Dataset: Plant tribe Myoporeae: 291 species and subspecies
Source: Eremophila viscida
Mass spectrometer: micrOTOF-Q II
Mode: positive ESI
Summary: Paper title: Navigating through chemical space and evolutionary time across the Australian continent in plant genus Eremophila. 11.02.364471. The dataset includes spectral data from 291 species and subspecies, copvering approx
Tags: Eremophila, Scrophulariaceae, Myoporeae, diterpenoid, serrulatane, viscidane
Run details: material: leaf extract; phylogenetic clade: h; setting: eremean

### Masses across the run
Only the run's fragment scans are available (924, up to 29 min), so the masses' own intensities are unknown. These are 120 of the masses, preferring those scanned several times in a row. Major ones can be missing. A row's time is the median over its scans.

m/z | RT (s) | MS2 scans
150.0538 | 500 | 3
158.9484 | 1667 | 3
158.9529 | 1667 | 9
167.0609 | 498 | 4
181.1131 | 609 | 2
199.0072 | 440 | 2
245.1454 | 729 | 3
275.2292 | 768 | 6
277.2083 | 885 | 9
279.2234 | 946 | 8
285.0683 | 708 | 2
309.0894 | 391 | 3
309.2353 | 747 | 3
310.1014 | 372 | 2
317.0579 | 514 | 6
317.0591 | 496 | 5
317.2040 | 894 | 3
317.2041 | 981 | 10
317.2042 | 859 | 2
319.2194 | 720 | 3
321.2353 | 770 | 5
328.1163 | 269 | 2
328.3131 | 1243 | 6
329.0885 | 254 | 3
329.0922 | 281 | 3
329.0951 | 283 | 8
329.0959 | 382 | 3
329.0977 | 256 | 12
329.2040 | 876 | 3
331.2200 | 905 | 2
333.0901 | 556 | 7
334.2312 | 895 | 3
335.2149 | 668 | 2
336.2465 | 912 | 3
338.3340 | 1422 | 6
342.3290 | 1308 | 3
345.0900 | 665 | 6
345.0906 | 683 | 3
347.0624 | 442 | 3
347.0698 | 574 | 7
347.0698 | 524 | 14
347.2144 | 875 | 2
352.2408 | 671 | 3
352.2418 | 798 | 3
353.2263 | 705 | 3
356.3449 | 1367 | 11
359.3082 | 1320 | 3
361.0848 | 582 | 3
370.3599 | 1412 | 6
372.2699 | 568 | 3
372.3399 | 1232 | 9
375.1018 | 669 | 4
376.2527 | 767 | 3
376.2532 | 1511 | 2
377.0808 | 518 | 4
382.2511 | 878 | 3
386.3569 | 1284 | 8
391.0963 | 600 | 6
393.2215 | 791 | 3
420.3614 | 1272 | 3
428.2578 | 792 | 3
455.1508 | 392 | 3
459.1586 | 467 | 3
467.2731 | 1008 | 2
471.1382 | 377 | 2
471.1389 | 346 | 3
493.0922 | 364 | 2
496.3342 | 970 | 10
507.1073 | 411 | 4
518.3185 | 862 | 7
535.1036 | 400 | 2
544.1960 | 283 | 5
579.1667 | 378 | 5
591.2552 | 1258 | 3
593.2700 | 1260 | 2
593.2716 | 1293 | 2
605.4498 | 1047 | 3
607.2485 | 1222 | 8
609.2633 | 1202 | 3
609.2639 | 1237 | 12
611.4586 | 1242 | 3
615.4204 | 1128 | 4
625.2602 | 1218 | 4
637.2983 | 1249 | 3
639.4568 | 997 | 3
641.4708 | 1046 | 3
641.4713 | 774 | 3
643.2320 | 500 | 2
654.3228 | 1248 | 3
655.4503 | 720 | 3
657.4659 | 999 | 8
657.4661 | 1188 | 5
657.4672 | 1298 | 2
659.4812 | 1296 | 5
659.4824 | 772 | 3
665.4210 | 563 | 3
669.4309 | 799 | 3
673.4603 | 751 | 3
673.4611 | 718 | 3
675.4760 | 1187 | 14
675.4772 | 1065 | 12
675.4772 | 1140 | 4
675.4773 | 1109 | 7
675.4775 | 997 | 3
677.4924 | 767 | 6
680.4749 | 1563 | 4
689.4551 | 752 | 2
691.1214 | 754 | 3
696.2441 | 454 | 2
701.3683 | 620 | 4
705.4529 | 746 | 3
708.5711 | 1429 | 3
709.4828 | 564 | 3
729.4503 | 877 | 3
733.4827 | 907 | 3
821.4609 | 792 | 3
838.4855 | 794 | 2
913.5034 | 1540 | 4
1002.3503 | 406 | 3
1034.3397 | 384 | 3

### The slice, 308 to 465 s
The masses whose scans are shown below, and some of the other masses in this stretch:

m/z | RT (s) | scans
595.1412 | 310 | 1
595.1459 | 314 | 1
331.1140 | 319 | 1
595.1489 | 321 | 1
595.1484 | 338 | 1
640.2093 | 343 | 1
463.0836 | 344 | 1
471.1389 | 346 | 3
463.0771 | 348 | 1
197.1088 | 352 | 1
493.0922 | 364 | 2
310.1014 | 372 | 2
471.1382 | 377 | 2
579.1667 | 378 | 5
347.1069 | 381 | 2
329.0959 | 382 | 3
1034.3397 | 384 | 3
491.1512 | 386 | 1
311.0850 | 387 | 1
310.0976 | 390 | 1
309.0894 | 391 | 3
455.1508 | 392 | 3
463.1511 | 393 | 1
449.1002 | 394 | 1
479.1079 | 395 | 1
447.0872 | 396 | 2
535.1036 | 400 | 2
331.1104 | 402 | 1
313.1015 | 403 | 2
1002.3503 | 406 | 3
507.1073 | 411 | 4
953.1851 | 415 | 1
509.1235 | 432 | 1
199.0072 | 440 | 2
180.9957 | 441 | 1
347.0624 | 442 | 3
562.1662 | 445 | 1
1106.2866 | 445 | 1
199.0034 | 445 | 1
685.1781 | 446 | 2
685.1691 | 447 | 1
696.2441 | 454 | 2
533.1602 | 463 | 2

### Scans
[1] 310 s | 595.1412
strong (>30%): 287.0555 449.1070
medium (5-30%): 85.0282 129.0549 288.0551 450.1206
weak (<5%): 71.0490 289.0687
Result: Likely formula C30H26O13 ([M+H]+, ion C30H27O13+). Likely class: Flavonoids.
Candidates for C30H26O13 [M+H]+, with the chance of each:
  Tiliroside, O=C(C=Cc1ccc(O)cc1)OCC1OC(Oc2c(-c3ccc(O)cc3)oc3cc(O)cc(O)c3c2=O)C(O)C(O)C1O: 0.10
  buddlenoid A, O=C(C=Cc1ccc(O)cc1)OCC1OC(Oc2cc(O)c3c(=O)c(O)c(-c4ccc(O)cc4)oc3c2)C(O)C(O)C1O: 0.05
  O=C(C=Cc1ccc(O)cc1)OCC1OC(Oc2cc3c(O)cc(=O)cc-3oc2-c2ccc(O)c(O)c2)C(O)C(O)C1O: 0.04
  7-O-(4-Hydroxycinnamoyl) astragalin, O=C(C=Cc1ccc(O)cc1)Oc1cc(O)c2c(=O)c(OC3OC(CO)C(O)C(O)C3O)c(-c3ccc(O)cc3)oc2c1: 0.03
  none of these: 0.78
Assigned peaks:
  85.0282: C4H5O2+
  129.0549: C6H9O3+
  287.0555: C15H11O6+
  289.0687: C15H13O6+
  449.1070: C21H21O11+

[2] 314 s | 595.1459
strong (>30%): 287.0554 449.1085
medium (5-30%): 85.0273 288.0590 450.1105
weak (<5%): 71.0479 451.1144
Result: Likely formula C30H26O13 ([M+H]+, ion C30H27O13+). Likely class: Flavonoids.
Candidates for C30H26O13 [M+H]+, with the chance of each:
  Tiliroside, O=C(C=Cc1ccc(O)cc1)OCC1OC(Oc2c(-c3ccc(O)cc3)oc3cc(O)cc(O)c3c2=O)C(O)C(O)C1O: 0.10
  buddlenoid A, O=C(C=Cc1ccc(O)cc1)OCC1OC(Oc2cc(O)c3c(=O)c(O)c(-c4ccc(O)cc4)oc3c2)C(O)C(O)C1O: 0.05
  O=C(C=Cc1ccc(O)cc1)OCC1OC(Oc2cc3c(O)cc(=O)cc-3oc2-c2ccc(O)c(O)c2)C(O)C(O)C1O: 0.04
  7-O-(4-Hydroxycinnamoyl) astragalin, O=C(C=Cc1ccc(O)cc1)Oc1cc(O)c2c(=O)c(OC3OC(CO)C(O)C(O)C3O)c(-c3ccc(O)cc3)oc2c1: 0.03
  none of these: 0.78
Assigned peaks:
  71.0479: C4H7O+
  85.0273: C4H5O2+
  287.0554: C15H11O6+
  449.1085: C21H21O11+

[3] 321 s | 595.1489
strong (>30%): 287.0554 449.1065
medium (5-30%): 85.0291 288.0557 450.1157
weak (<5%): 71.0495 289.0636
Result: Likely formula C30H26O13 ([M+H]+, ion C30H27O13+).
Candidates for C30H26O13 [M+H]+, with the chance of each:
  Tiliroside, O=C(C=Cc1ccc(O)cc1)OCC1OC(Oc2c(-c3ccc(O)cc3)oc3cc(O)cc(O)c3c2=O)C(O)C(O)C1O: 0.10
  buddlenoid A, O=C(C=Cc1ccc(O)cc1)OCC1OC(Oc2cc(O)c3c(=O)c(O)c(-c4ccc(O)cc4)oc3c2)C(O)C(O)C1O: 0.05
  O=C(C=Cc1ccc(O)cc1)OCC1OC(Oc2cc3c(O)cc(=O)cc-3oc2-c2ccc(O)c(O)c2)C(O)C(O)C1O: 0.04
  7-O-(4-Hydroxycinnamoyl) astragalin, O=C(C=Cc1ccc(O)cc1)Oc1cc(O)c2c(=O)c(OC3OC(CO)C(O)C(O)C3O)c(-c3ccc(O)cc3)oc2c1: 0.03
  none of these: 0.78
Assigned peaks:
  71.0495: C4H7O+
  85.0291: C4H5O2+
  287.0554: C15H11O6+

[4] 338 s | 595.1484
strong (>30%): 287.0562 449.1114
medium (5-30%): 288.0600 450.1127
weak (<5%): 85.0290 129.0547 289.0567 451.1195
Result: Likely formula C30H26O13 ([M+H]+, ion C30H27O13+). Likely class: Flavonoids.
Candidates for C30H26O13 [M+H]+, with the chance of each:
  Tiliroside, O=C(C=Cc1ccc(O)cc1)OCC1OC(Oc2c(-c3ccc(O)cc3)oc3cc(O)cc(O)c3c2=O)C(O)C(O)C1O: 0.10
  buddlenoid A, O=C(C=Cc1ccc(O)cc1)OCC1OC(Oc2cc(O)c3c(=O)c(O)c(-c4ccc(O)cc4)oc3c2)C(O)C(O)C1O: 0.05
  O=C(C=Cc1ccc(O)cc1)OCC1OC(Oc2cc3c(O)cc(=O)cc-3oc2-c2ccc(O)c(O)c2)C(O)C(O)C1O: 0.04
  7-O-(4-Hydroxycinnamoyl) astragalin, O=C(C=Cc1ccc(O)cc1)Oc1cc(O)c2c(=O)c(OC3OC(CO)C(O)C(O)C3O)c(-c3ccc(O)cc3)oc2c1: 0.03
  none of these: 0.78
Assigned peaks:
  85.0290: C4H5O2+
  287.0562: C15H11O6+
  449.1114: C21H21O11+

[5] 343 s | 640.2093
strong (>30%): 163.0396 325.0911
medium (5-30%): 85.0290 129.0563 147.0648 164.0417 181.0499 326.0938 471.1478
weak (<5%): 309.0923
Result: Tentative composition C25H38NO18+.
Assigned peaks:
  85.0290: C4H5O2+
  147.0648: C6H11O4+
  163.0396: C9H7O3+
  181.0499: C9H9O4+
  325.0911: C15H17O8+
  471.1478: C21H27O12+

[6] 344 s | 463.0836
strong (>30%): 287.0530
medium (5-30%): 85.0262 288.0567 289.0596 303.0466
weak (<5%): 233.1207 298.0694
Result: Tentative composition C21H19O12+. This scan alone may not settle the call.
Candidates, with the chance of each:
  Scutellarein-7-glucuronide, O=C(O)C1OC(Oc2cc3oc(-c4ccc(O)cc4)cc(=O)c3c(O)c2O)C(O)C(O)C1O as [M+H]+: 0.09
  O=C(O)C1OC(Oc2cc3c(O)cc(O)cc3[o+]c2-c2ccc(O)c(O)c2)C(O)C(O)C1O as [M]+: 0.04
  Luteolin 7-glucuronide, O=C(O)C1OC(Oc2cc(O)c3c(=O)cc(-c4ccc(O)c(O)c4)oc3c2)C(O)C(O)C1O as [M+H]+: 0.03
  none of these: 0.84
Assigned peaks:
  287.0530: C15H11O6+
  303.0466: C15H11O7+

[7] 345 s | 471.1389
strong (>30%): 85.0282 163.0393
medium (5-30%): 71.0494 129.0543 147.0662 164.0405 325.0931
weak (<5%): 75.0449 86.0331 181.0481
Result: Likely metal adduct ion.

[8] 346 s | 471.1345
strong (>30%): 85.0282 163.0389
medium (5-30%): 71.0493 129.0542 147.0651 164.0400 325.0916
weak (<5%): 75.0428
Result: Likely metal adduct ion.

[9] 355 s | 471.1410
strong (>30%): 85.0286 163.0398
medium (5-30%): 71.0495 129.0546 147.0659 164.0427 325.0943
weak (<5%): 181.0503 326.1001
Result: Likely metal adduct ion.

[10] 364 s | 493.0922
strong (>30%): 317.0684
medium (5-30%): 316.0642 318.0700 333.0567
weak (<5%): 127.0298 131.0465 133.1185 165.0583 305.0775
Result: Tentative composition C22H21O13+. This scan alone may not settle the call.

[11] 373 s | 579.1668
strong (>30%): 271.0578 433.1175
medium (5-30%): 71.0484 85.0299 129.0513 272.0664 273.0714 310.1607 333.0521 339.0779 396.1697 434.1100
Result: [M+H]+ of C27H30O14; a weak lead is Isorhoifolin, CC1OC(OCC2OC(Oc3cc(O)c4c(=O)cc(-c5ccc(O)cc5)oc4c3)C(O)C(O)C2O)C(O)C(O)C1O or something close to it.
Assigned peaks:
  71.0484: C4H7O+
  85.0299: C4H5O2+
  271.0578: C15H11O5+
  339.0779: C8H19O14+
  433.1175: C21H21O10+

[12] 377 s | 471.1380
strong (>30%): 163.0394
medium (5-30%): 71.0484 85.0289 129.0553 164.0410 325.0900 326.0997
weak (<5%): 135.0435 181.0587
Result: Likely metal adduct ion.

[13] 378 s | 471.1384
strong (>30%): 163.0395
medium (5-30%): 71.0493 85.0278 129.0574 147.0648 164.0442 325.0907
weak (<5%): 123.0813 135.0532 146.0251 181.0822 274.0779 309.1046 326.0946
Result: Likely metal adduct ion.

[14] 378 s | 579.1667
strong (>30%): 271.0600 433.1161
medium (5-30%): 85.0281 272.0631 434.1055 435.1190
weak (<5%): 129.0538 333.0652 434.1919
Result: [M+H]+ of C27H30O14; a weak lead is Isorhoifolin, CC1OC(OCC2OC(Oc3cc(O)c4c(=O)cc(-c5ccc(O)cc5)oc4c3)C(O)C(O)C2O)C(O)C(O)C1O or something close to it.
Assigned peaks:
  85.0281: C4H5O2+
  271.0600: C15H11O5+
  433.1161: C21H21O10+

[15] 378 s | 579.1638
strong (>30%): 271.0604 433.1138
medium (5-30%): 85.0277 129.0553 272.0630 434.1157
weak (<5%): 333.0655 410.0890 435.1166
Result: [M+H]+ of C27H30O14; a weak lead is Isorhoifolin, CC1OC(OCC2OC(Oc3cc(O)c4c(=O)cc(-c5ccc(O)cc5)oc4c3)C(O)C(O)C2O)C(O)C(O)C1O or something close to it.
Assigned peaks:
  85.0277: C4H5O2+
  129.0553: C6H9O3+
  271.0604: C15H11O5+
  333.0655: C9H17O13+
  433.1138: C21H21O10+

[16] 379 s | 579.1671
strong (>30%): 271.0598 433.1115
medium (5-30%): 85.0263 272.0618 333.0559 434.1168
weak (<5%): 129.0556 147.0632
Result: [M+H]+ of C27H30O14; a weak lead is Isorhoifolin, CC1OC(OCC2OC(Oc3cc(O)c4c(=O)cc(-c5ccc(O)cc5)oc4c3)C(O)C(O)C2O)C(O)C(O)C1O or something close to it.
Assigned peaks:
  271.0598: C15H11O5+
  433.1115: C21H21O10+

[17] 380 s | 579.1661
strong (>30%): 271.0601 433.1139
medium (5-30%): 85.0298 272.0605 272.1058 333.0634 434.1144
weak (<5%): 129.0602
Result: [M+H]+ of C27H30O14; a weak lead is Isorhoifolin, CC1OC(OCC2OC(Oc3cc(O)c4c(=O)cc(-c5ccc(O)cc5)oc4c3)C(O)C(O)C2O)C(O)C(O)C1O or something close to it.
Assigned peaks:
  85.0298: C4H5O2+
  271.0601: C15H11O5+
  433.1139: C21H21O10+

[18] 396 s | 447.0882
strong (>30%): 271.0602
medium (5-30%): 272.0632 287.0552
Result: [M+H]+ of C21H18O11; probably apigenin-7-O-glucuronide, O=C(O)C1OC(Oc2cc(O)c3c(=O)cc(-c4ccc(O)cc4)oc3c2)C(O)C(O)C1O or a near isomer. Likely class: Flavonoids.
Candidates for C21H18O11 [M+H]+, with the chance of each:
  apigenin-7-O-glucuronide, O=C(O)C1OC(Oc2cc(O)c3c(=O)cc(-c4ccc(O)cc4)oc3c2)C(O)C(O)C1O: 0.18
  baicalin, O=C(O)C1OC(Oc2cc3oc(-c4ccccc4)cc(=O)c3c(O)c2O)C(O)C(O)C1O: 0.08
  none of these: 0.74
Assigned peaks:
  271.0602: C15H11O5+
  287.0552: C15H11O6+

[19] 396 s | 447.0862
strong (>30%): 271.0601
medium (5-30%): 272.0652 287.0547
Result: [M+H]+ of C21H18O11; probably apigenin-7-O-glucuronide, O=C(O)C1OC(Oc2cc(O)c3c(=O)cc(-c4ccc(O)cc4)oc3c2)C(O)C(O)C1O or a near isomer. Likely class: Flavonoids.
Candidates for C21H18O11 [M+H]+, with the chance of each:
  apigenin-7-O-glucuronide, O=C(O)C1OC(Oc2cc(O)c3c(=O)cc(-c4ccc(O)cc4)oc3c2)C(O)C(O)C1O: 0.18
  baicalin, O=C(O)C1OC(Oc2cc3oc(-c4ccccc4)cc(=O)c3c(O)c2O)C(O)C(O)C1O: 0.08
  none of these: 0.74
Assigned peaks:
  271.0601: C15H11O5+
  287.0547: C15H11O6+

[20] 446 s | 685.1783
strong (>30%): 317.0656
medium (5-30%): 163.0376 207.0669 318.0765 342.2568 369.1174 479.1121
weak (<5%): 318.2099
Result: Likely formula C33H32O16 ([M+H]+, ion C33H33O16+). Likely class: Flavonoids.
Assigned peaks:
  163.0376: C9H7O3+
  207.0669: C11H11O4+
  317.0656: C16H13O7+
  369.1174: C17H21O9+

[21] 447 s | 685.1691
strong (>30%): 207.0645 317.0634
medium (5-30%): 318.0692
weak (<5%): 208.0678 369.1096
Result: Likely formula C33H32O16 ([M+H]+, ion C33H33O16+). Likely class: Flavonoids.
Assigned peaks:
  207.0645: C11H11O4+
  317.0634: C16H13O7+

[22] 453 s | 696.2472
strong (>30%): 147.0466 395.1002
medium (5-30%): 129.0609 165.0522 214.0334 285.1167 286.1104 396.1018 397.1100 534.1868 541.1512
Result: Likely formula C32H38O16 ([M+NH4]+, ion C32H42NO16+). Likely class: Cinnamic acids and derivatives. This scan alone may not settle the call.
Assigned peaks:
  214.0334: C8H8NO6+
  285.1167: C10H21O9+
  397.1100: C18H21O10+
  541.1512: C24H29O14+

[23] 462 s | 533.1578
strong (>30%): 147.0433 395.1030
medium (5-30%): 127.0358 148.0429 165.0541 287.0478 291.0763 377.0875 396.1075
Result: Tentative composition C26H29O12+. This scan alone may not settle the call.
Assigned peaks:
  147.0433: C9H7O2+
  165.0541: C9H9O3+
  377.0875: C18H17O9+

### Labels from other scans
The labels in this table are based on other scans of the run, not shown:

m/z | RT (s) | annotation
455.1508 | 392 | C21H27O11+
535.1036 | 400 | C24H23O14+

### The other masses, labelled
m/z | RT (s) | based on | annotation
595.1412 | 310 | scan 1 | probably C30H26O13 [M+H]+
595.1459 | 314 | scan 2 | probably C30H26O13 [M+H]+
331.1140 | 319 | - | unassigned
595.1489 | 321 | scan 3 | probably C30H26O13 [M+H]+
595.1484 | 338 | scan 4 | probably C30H26O13 [M+H]+
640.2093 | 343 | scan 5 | tentatively C25H38NO18+
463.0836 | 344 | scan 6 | tentatively C21H19O12+
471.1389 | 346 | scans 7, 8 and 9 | probably a metal adduct ion
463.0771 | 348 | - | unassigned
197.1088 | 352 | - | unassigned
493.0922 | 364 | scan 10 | tentatively C22H21O13+
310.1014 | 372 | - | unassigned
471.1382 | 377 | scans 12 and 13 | probably a metal adduct ion
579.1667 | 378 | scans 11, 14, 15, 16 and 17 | tentatively Isorhoifolin or an isomer, C27H30O14 [M+H]+
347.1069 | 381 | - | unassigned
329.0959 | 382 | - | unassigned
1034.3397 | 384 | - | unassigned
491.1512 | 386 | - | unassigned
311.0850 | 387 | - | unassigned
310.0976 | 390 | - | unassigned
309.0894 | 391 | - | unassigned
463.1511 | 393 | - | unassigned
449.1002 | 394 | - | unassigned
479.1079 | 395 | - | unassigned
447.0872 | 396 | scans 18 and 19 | likely apigenin-7-O-glucuronide or an isomer, C21H18O11 [M+H]+
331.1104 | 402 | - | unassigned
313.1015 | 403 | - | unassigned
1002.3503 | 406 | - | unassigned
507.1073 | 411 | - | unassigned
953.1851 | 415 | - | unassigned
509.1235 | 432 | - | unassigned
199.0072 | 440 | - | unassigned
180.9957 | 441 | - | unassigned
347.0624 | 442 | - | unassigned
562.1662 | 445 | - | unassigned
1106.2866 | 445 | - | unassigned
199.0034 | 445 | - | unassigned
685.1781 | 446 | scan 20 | probably C33H32O16 [M+H]+
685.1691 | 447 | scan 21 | probably C33H32O16 [M+H]+
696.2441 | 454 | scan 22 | probably C32H38O16 [M+NH4]+
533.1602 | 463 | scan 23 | tentatively C26H29O12+